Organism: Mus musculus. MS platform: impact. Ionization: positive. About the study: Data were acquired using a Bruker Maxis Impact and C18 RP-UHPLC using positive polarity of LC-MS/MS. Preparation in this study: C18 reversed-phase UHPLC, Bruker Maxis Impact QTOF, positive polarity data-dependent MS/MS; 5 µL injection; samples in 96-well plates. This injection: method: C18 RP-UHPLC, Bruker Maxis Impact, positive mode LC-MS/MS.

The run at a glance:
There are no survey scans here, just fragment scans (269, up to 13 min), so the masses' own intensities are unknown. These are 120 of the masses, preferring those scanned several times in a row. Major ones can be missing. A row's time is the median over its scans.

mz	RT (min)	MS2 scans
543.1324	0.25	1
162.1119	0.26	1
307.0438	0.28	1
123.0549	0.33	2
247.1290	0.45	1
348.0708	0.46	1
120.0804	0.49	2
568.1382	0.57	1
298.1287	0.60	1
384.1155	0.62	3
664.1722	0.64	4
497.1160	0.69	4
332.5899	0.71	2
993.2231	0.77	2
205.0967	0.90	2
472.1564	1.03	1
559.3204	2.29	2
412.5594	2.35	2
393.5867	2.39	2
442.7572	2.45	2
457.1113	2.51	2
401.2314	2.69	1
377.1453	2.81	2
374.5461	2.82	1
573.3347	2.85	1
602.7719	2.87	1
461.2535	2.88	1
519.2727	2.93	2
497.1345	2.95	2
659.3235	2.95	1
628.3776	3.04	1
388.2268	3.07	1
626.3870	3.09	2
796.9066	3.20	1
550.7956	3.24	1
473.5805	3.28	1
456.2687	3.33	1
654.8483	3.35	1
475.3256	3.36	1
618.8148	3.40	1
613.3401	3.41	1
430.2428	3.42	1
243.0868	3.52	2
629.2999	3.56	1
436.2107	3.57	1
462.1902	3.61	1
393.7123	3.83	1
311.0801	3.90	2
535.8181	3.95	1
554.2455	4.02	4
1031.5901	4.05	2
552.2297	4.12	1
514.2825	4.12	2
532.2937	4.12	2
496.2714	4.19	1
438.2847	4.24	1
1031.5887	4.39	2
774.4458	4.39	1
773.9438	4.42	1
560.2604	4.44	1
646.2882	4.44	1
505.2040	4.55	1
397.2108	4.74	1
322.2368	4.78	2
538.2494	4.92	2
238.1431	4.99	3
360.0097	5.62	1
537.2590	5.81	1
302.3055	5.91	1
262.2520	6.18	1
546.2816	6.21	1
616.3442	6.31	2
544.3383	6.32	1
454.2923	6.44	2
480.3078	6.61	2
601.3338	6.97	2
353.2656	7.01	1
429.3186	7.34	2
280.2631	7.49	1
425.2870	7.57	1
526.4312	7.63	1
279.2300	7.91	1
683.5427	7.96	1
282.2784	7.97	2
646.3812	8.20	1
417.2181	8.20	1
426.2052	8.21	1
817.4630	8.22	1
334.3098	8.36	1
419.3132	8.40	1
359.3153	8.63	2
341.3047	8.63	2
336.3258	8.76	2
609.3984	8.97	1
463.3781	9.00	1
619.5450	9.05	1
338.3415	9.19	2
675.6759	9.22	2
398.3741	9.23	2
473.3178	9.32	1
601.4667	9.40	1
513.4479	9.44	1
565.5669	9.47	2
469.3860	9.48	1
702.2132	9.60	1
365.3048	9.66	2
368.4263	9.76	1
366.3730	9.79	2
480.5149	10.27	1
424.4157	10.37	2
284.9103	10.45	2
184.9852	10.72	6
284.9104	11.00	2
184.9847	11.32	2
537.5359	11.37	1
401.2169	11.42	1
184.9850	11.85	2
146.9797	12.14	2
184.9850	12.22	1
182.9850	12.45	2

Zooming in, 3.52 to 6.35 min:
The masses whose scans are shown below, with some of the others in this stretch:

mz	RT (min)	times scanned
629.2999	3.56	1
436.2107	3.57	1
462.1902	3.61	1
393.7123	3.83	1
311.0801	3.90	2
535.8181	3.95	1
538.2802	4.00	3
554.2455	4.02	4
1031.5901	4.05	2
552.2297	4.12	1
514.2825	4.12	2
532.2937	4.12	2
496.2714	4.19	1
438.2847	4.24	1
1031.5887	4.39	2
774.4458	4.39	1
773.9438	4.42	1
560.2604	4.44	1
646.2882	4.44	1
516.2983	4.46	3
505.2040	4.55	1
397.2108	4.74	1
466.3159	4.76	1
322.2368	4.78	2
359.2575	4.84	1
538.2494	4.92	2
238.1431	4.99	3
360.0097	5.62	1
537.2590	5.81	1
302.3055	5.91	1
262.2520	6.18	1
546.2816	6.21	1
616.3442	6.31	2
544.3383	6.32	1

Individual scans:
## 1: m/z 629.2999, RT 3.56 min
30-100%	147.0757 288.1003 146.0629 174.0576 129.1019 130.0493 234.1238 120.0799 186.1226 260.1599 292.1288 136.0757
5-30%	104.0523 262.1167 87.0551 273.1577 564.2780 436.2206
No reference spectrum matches. No confident formula. Low-mass fragments fit 147.0757 C5H11N2O3+, 136.0757 C8H10NO+, 130.0493 C5H8NO3+, 129.1019 C6H13N2O+, 120.0799 C8H10N+, 87.0551 C3H7N2O+. Often a marker: 136.0757 (tyrosine immonium), 120.0799 (phenylalanine immonium); isomers are possible.

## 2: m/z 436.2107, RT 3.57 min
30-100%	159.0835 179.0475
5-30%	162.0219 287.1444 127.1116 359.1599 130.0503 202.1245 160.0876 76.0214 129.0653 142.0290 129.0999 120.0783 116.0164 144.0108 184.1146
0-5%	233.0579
Best ion formula, uncertain: C18H34N3O7S+.
Peak assignments:
- 76.0214 = C2H6NS+
- 116.0164 = C4H6NOS+
- 127.1116 = C8H15O+
- 129.0653 = C5H9N2O2+
- 130.0503 = C5H8NO3+
- 144.0108 = C5H6NO2S+
- 159.0835 = C8H15OS+
- 162.0219 = C5H8NO3S+
- 184.1146 = C10H18NS+
- 202.1245 = C10H20NOS+
- 287.1444 = C16H21N3S+•

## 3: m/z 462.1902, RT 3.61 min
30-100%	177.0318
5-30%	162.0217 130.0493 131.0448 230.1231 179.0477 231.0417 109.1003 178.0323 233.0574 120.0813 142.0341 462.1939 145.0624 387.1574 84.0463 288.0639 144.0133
Ion C19H32N3O8S+, likely [M+H]+ of C19H31N3O8S; structure open. Class: Carboxylic acids and derivatives.
Peak assignments:
- 109.1003 = C8H13+
- 130.0493 = C5H8NO3+
- 131.0448 = C4H7N2O3+
- 142.0341 = C2H8NO6+
- 162.0217 = C5H8NO3S+
- 177.0318 = C5H9N2O3S+
- 288.0639 = C10H14N3O5S+
- 387.1574 = C17H27N2O6S+
- 462.1939 = C19H32N3O8S+ precursor

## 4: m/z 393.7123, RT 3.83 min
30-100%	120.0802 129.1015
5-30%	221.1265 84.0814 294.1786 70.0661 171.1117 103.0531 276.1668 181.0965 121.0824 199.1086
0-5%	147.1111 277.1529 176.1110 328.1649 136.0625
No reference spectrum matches. No confident formula. Low-mass fragments fit 120.0802 C8H10N+, 103.0531 C8H7+. Often a marker: 120.0802 (phenylalanine immonium); isomers are possible.

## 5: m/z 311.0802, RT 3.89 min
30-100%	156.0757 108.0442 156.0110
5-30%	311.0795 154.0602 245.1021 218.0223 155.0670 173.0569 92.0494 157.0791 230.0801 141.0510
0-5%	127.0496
[M+H]+ of C12H14N4O4S, probably Sulfadimethoxine, COc1cc(NS(=O)(=O)c2ccc(N)cc2)nc(OC)n1.
Candidates for C12H14N4O4S [M+H]+, with the chance of each:
- Sulfadimethoxine, COc1cc(NS(=O)(=O)c2ccc(N)cc2)nc(OC)n1 (79%)
- sulphamoprine, COc1cc(OC)nc(NS(=O)(=O)c2ccc(N)cc2)n1 (9%)
- Sulfadoxine, COc1ncnc(NS(=O)(=O)c2ccc(N)cc2)c1OC (5%)
- none of these (7%)
Peak assignments:
- 92.0494 = C6H6N+
- 108.0442 = C6H6NO+
- 154.0602 = C6H8N3O2+
- 156.0110 = C6H6NO2S+
- 156.0757 = C6H10N3O2+
- 218.0223 = C6H8N3O4S+
- 245.1021 = C12H13N4O2+
- 311.0795 = C12H15N4O4S+ precursor

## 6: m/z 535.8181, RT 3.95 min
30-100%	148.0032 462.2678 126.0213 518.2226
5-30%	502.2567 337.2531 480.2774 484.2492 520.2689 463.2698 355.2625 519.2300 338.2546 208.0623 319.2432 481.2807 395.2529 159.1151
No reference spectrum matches. No confident formula.

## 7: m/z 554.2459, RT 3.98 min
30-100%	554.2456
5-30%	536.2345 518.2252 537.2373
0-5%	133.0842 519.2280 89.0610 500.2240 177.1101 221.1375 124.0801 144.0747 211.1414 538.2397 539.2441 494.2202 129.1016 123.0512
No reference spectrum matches. No confident formula. Precursor loses H2O to 536.2345, 2 H2O to 518.2252.

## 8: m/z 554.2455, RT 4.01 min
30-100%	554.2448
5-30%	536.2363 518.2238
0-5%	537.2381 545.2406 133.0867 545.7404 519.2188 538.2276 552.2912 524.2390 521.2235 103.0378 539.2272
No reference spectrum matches. Ranked ion formulas (unconfirmed): C27H37N3NaO8+ 0.29. Precursor loses 2 H2O to 518.2238.

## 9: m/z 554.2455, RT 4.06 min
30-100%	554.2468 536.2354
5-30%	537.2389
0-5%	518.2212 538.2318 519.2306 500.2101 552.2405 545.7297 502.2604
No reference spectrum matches. Ranked ion formulas (unconfirmed): C34H37NO4P+ 0.18. Precursor loses H2O to 536.2354.

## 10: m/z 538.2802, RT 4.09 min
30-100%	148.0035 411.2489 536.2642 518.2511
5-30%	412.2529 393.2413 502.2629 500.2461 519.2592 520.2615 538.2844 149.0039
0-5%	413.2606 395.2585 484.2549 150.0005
Ion C26H45NNaO7S+, likely [M+Na]+ of C26H45NO7S; structure open. Class: Steroids and steroid derivatives.
Candidates for C26H45NO7S [M+Na]+, with the chance of each:
- taurohyocholic acid, CC(CCC(=O)NCCS(=O)(=O)O)C1CCC2C3C(O)C(O)C4CC(O)CCC4(C)C3CCC12C (16%)
- Taurocholic acid, CC(CCC(=O)NCCS(=O)(=O)O)C1CCC2C3C(O)CC4CC(O)CCC4(C)C3CC(O)C12C (12%)
- CC(CCC(=O)NCCS(=O)(=O)O)C1CCC2C3CC(O)C4CC(O)CCC4(C)C3CC(O)C12C (4%)
- CC(CCC(=O)NCCS(=O)(=O)O)C1CCC2C3C(O)CC4CC(O)CCC4(C)C3C(O)CC12C (3%)
- none of these (65%)
Peak assignments:
- 148.0035 = C2H7NNaO3S+
- 393.2413 = C21H38NaO3S+
- 538.2844 = C26H45NNaO7S+ precursor

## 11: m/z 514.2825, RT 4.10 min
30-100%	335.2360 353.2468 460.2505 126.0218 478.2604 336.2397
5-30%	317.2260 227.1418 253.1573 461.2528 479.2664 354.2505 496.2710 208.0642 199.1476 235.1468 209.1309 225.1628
[M+H]+ of C26H43NO7S, probably 7-oxo-taurodeoxycholate, CC(CCC(=O)NCCS(=O)(=O)O)C1CCC2C3C(=O)CC4CC(O)CCC4(C)C3CC(O)C12C. Class: Steroids and steroid derivatives.
Candidates for C26H43NO7S [M+H]+, with the chance of each:
- 7-oxo-taurodeoxycholate, CC(CCC(=O)NCCS(=O)(=O)O)C1CCC2C3C(=O)CC4CC(O)CCC4(C)C3CC(O)C12C (70%)
- none of these (30%)
Peak assignments:
- 126.0218 = C2H8NO3S+
- 199.1476 = C15H19+
- 209.1309 = C16H17+
- 225.1628 = C17H21+
- 227.1418 = C16H19O+
- 235.1468 = C18H19+
- 253.1573 = C18H21O+
- 317.2260 = C24H29+
- 335.2360 = C24H31O+
- 353.2468 = C24H33O2+
- 460.2505 = C26H38NO4S+
- 478.2604 = C26H40NO5S+
- 496.2710 = C26H42NO6S+

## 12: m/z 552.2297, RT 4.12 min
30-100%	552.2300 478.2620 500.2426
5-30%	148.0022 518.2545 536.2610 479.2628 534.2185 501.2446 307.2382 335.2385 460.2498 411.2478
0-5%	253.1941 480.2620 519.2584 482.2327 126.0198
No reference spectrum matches. No confident formula. Precursor loses H2O to 534.2185.

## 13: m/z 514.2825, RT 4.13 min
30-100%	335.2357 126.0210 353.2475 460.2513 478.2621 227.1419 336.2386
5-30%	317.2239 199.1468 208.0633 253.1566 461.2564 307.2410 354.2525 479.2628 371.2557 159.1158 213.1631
Tentatively 7-oxo-taurodeoxycholate, CC(CCC(=O)NCCS(=O)(=O)O)C1CCC2C3C(=O)CC4CC(O)CCC4(C)C3CC(O)C12C (C26H43NO7S, [M+H]+). Class: Steroids and steroid derivatives.
Candidates for C26H43NO7S [M+H]+, with the chance of each:
- 7-oxo-taurodeoxycholate, CC(CCC(=O)NCCS(=O)(=O)O)C1CCC2C3C(=O)CC4CC(O)CCC4(C)C3CC(O)C12C (70%)
- none of these (30%)
Peak assignments:
- 126.0210 = C2H8NO3S+
- 159.1158 = C12H15+
- 199.1468 = C15H19+
- 208.0633 = C7H14NO4S+
- 213.1631 = C16H21+
- 227.1419 = C16H19O+
- 253.1566 = C18H21O+
- 307.2410 = C23H31+
- 317.2239 = C24H29+
- 335.2357 = C24H31O+
- 353.2475 = C24H33O2+
- 371.2557 = C24H35O3+
- 460.2513 = C26H38NO4S+
- 478.2621 = C26H40NO5S+

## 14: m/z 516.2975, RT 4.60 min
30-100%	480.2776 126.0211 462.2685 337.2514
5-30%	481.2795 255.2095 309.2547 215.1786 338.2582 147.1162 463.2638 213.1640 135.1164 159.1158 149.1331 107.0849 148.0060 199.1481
Tentatively taurohyocholic acid, CC(CCC(=O)NCCS(=O)(=O)O)C1CCC2C3C(O)C(O)C4CC(O)CCC4(C)C3CCC12C (C26H45NO7S, [M+H]+).
Candidates for C26H45NO7S [M+H]+, with the chance of each:
- taurohyocholic acid, CC(CCC(=O)NCCS(=O)(=O)O)C1CCC2C3C(O)C(O)C4CC(O)CCC4(C)C3CCC12C (51%)
- CC(CCC(=O)NCCS(=O)(=O)O)C1CCC2C3CC(O)C4CC(O)CCC4(C)C3CC(O)C12C (7%)
- CC(CCC(=O)NCCS(=O)(=O)O)C1CCC2C3(O)CCC4CC(O)CCC4(C)C3CC(O)C12C (5%)
- none of these (37%)
Peak assignments:
- 107.0849 = C8H11+
- 126.0211 = C2H8NO3S+
- 135.1164 = C10H15+
- 147.1162 = C11H15+
- 148.0060 = C4H6NO3S+
- 159.1158 = C12H15+
- 199.1481 = C15H19+
- 213.1640 = C16H21+
- 215.1786 = C16H23+
- 255.2095 = C19H27+
- 337.2514 = C24H33O+
- 338.2582 = C24H34O+•
- 480.2776 = C26H42NO5S+

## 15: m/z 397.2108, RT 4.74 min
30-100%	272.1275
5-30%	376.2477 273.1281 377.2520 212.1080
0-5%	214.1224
Best ion formula, uncertain: C23H29N2O4+. This scan alone may not settle the call.
Peak assignments:
- 272.1275 = C16H18NO3+

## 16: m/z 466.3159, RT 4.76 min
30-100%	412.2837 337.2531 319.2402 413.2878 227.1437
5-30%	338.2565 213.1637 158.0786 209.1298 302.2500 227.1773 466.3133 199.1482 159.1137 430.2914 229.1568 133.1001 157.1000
Ion formula C26H44NO6+; adduct and structure open. This scan alone may not settle the call.

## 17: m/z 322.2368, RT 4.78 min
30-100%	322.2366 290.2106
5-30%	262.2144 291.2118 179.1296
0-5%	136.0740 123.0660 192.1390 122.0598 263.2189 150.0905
Tentatively methyl 12-(5-hydroxy-6-methyl-2-pyridinyl)dodecanoate, COC(=O)CCCCCCCCCCCc1ccc(O)c(C)n1 or a related isomer (C19H31NO3, [M+H]+).
Candidates for C19H31NO3 [M+H]+, with the chance of each:
- methyl 12-(5-hydroxy-6-methyl-2-pyridinyl)dodecanoate, COC(=O)CCCCCCCCCCCc1ccc(O)c(C)n1 (27%)
- none of these (73%)
Peak assignments:
- 122.0598 = C7H8NO+
- 179.1296 = C11H17NO+•
- 262.2144 = C17H28NO+
- 290.2106 = C18H28NO2+
- 322.2366 = C19H32NO3+ precursor

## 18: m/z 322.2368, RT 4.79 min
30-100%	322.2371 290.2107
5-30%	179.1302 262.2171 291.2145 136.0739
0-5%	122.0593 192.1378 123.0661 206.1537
Tentatively methyl 12-(5-hydroxy-6-methyl-2-pyridinyl)dodecanoate, COC(=O)CCCCCCCCCCCc1ccc(O)c(C)n1 or a related isomer (C19H31NO3, [M+H]+).
Candidates for C19H31NO3 [M+H]+, with the chance of each:
- methyl 12-(5-hydroxy-6-methyl-2-pyridinyl)dodecanoate, COC(=O)CCCCCCCCCCCc1ccc(O)c(C)n1 (27%)
- none of these (73%)
Peak assignments:
- 122.0593 = C7H8NO+
- 179.1302 = C11H17NO+•
- 192.1378 = C12H18NO+
- 206.1537 = C13H20NO+
- 290.2107 = C18H28NO2+
- 322.2371 = C19H32NO3+ precursor

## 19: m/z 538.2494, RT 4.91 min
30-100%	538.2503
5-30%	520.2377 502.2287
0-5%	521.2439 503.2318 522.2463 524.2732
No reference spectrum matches. No confident formula. Precursor loses H2O to 520.2377, 2 H2O to 502.2287.

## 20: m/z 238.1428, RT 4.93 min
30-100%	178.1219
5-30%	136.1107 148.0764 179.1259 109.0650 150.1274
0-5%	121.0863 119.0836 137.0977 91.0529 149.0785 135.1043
Ion C13H20NO3+, likely [M+H]+ of C13H19NO3; structure open. This scan alone may not settle the call.
Peak assignments:
- 109.0650 = C7H9O+
- 121.0863 = C5H13O3+
- 136.1107 = C9H14N+
- 150.1274 = C10H16N+
- 178.1219 = C11H16NO+

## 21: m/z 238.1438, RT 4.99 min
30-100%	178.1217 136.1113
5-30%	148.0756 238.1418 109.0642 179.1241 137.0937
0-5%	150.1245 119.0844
Ion C13H20NO3+, likely [M+H]+ of C13H19NO3; structure open.
Peak assignments:
- 109.0642 = C7H9O+
- 119.0844 = C9H11+
- 136.1113 = C9H14N+
- 148.0756 = C9H10NO+
- 178.1217 = C11H16NO+
- 238.1418 = C13H20NO3+ precursor

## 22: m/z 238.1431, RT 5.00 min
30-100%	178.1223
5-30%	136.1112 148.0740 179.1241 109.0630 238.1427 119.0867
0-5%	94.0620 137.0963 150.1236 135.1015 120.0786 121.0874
Ion C13H20NO3+, likely [M+H]+ of C13H19NO3; structure open. This scan alone may not settle the call.
Peak assignments:
- 136.1112 = C9H14N+
- 178.1223 = C11H16NO+
- 238.1427 = C13H20NO3+ precursor

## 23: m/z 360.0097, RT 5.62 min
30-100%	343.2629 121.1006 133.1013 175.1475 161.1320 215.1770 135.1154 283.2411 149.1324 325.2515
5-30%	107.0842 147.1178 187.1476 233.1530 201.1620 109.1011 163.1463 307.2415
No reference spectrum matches. No confident formula. Low-mass fragments fit 149.1324 C11H17+, 133.1013 C10H13+, 121.1006 C9H13+, 109.1011 C8H13+.

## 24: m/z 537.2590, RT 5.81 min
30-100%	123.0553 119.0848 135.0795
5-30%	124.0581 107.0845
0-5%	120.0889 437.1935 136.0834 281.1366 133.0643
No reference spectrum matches. Ranked ion formulas (unconfirmed): C30H37N2O7+ 0.45. Low-mass fragments fit 123.0553 C6H7N2O+, 119.0848 C9H11+, 107.0845 C8H11+.

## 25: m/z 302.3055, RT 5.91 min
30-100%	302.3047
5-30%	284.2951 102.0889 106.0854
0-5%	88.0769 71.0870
Ion formula C18H40NO2+; adduct and structure open.
Peak assignments:
- 106.0854 = C4H12NO2+
- 284.2951 = C18H38NO+
- 302.3047 = C18H40NO2+ precursor

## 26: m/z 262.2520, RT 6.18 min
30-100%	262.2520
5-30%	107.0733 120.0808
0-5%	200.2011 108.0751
Best ion formula, uncertain: C18H32N+.
Candidates for C18H31N [M+H]+, with the chance of each:
- 2-dodecyl-4-methylpyridine, CCCCCCCCCCCCc1cc(C)ccn1 (6%)
- CCCCCCCCCCCCc1ccc(C)nc1 (in silico) (4%)
- 2-dodecyl-3-methylpyridine, CCCCCCCCCCCCc1ncccc1C (3%)
- 2-dodecyl-6-methylpyridine, CCCCCCCCCCCCc1cccc(C)n1 (in silico) (3%)
- none of these (84%)
Peak assignments:
- 107.0733 = C7H9N+•
- 120.0808 = C8H10N+
- 262.2520 = C18H32N+ precursor

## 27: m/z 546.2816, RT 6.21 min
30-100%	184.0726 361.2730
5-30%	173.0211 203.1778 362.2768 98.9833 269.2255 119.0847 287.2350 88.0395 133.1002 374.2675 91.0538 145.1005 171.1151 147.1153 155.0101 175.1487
A weak lead: LPS 20:4, C26H44NO9P, [M+H]+.
Peak assignments:
- 88.0395 = C3H6NO2+
- 91.0538 = C7H7+
- 98.9833 = H4O4P+
- 119.0847 = C9H11+
- 133.1002 = C10H13+
- 145.1005 = C11H13+
- 147.1153 = C11H15+
- 155.0101 = C3H8O5P+
- 173.0211 = C3H10O6P+
- 184.0726 = C5H15NO4P+
- 203.1778 = C15H23+
- 269.2255 = C20H29+
- 287.2350 = C20H31O+
- 361.2730 = C23H37O3+
- 374.2675 = C23H36NO3+

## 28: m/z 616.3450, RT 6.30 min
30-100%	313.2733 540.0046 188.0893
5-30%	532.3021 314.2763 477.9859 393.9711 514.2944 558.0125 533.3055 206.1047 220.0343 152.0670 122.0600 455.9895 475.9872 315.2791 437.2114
Ion formula C27H55NO12P+; adduct and structure open. This scan alone may not settle the call.

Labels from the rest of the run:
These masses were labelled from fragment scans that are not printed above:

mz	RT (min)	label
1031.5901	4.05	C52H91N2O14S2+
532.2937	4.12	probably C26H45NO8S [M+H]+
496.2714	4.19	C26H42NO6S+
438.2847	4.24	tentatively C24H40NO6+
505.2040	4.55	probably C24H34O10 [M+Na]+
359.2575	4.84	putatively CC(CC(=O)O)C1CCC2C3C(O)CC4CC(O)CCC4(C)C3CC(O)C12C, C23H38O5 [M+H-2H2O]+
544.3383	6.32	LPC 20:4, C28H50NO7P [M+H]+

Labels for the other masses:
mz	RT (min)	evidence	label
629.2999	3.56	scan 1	no label
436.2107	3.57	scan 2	tentatively C18H34N3O7S+
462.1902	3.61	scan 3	probably C19H31N3O8S [M+H]+
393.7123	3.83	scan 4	no label
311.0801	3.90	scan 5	likely Sulfadimethoxine, C12H14N4O4S [M+H]+, often an added standard
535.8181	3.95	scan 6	no label
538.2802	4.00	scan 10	probably C26H45NO7S [M+Na]+
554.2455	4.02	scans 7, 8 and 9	no label
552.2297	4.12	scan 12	no label
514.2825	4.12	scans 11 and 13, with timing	likely 7-oxo-taurodeoxycholate, C26H43NO7S [M+H]+, though it may just be [M+H-H2O]+ of the molecule that gives 532.2937 (C26H45NO8S)
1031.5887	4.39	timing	probably [2M+H]+ of the molecule that gives 516.2983 (tentatively taurohyocholic acid)
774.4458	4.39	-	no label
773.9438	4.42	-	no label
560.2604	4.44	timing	probably [M+2Na-H]+ of the molecule that gives 516.2983 (tentatively taurohyocholic acid)
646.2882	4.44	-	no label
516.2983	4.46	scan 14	tentatively taurohyocholic acid, C26H45NO7S [M+H]+
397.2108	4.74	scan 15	tentatively C23H29N2O4+
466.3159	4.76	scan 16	probably C26H44NO6+
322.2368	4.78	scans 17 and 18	tentatively methyl 12-(5-hydroxy-6-methyl-2-pyridinyl)dodecanoate or an isomer, C19H31NO3 [M+H]+
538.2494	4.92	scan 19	no label
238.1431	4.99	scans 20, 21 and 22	probably C13H19NO3 [M+H]+
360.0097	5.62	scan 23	no label
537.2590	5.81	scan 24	no label
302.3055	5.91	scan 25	C18H40NO2+
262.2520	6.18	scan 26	tentatively C18H32N+
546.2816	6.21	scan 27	tentatively LPS 20:4, C26H44NO9P [M+H]+
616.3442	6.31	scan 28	probably C27H55NO12P+

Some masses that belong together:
- At 4.46 min, 3 masses probably come from one molecule, tentatively taurohyocholic acid (C26H45NO7S): 516.2983 [M+H]+, 560.2604 [M+2Na-H]+ and 1031.5887 [2M+H]+.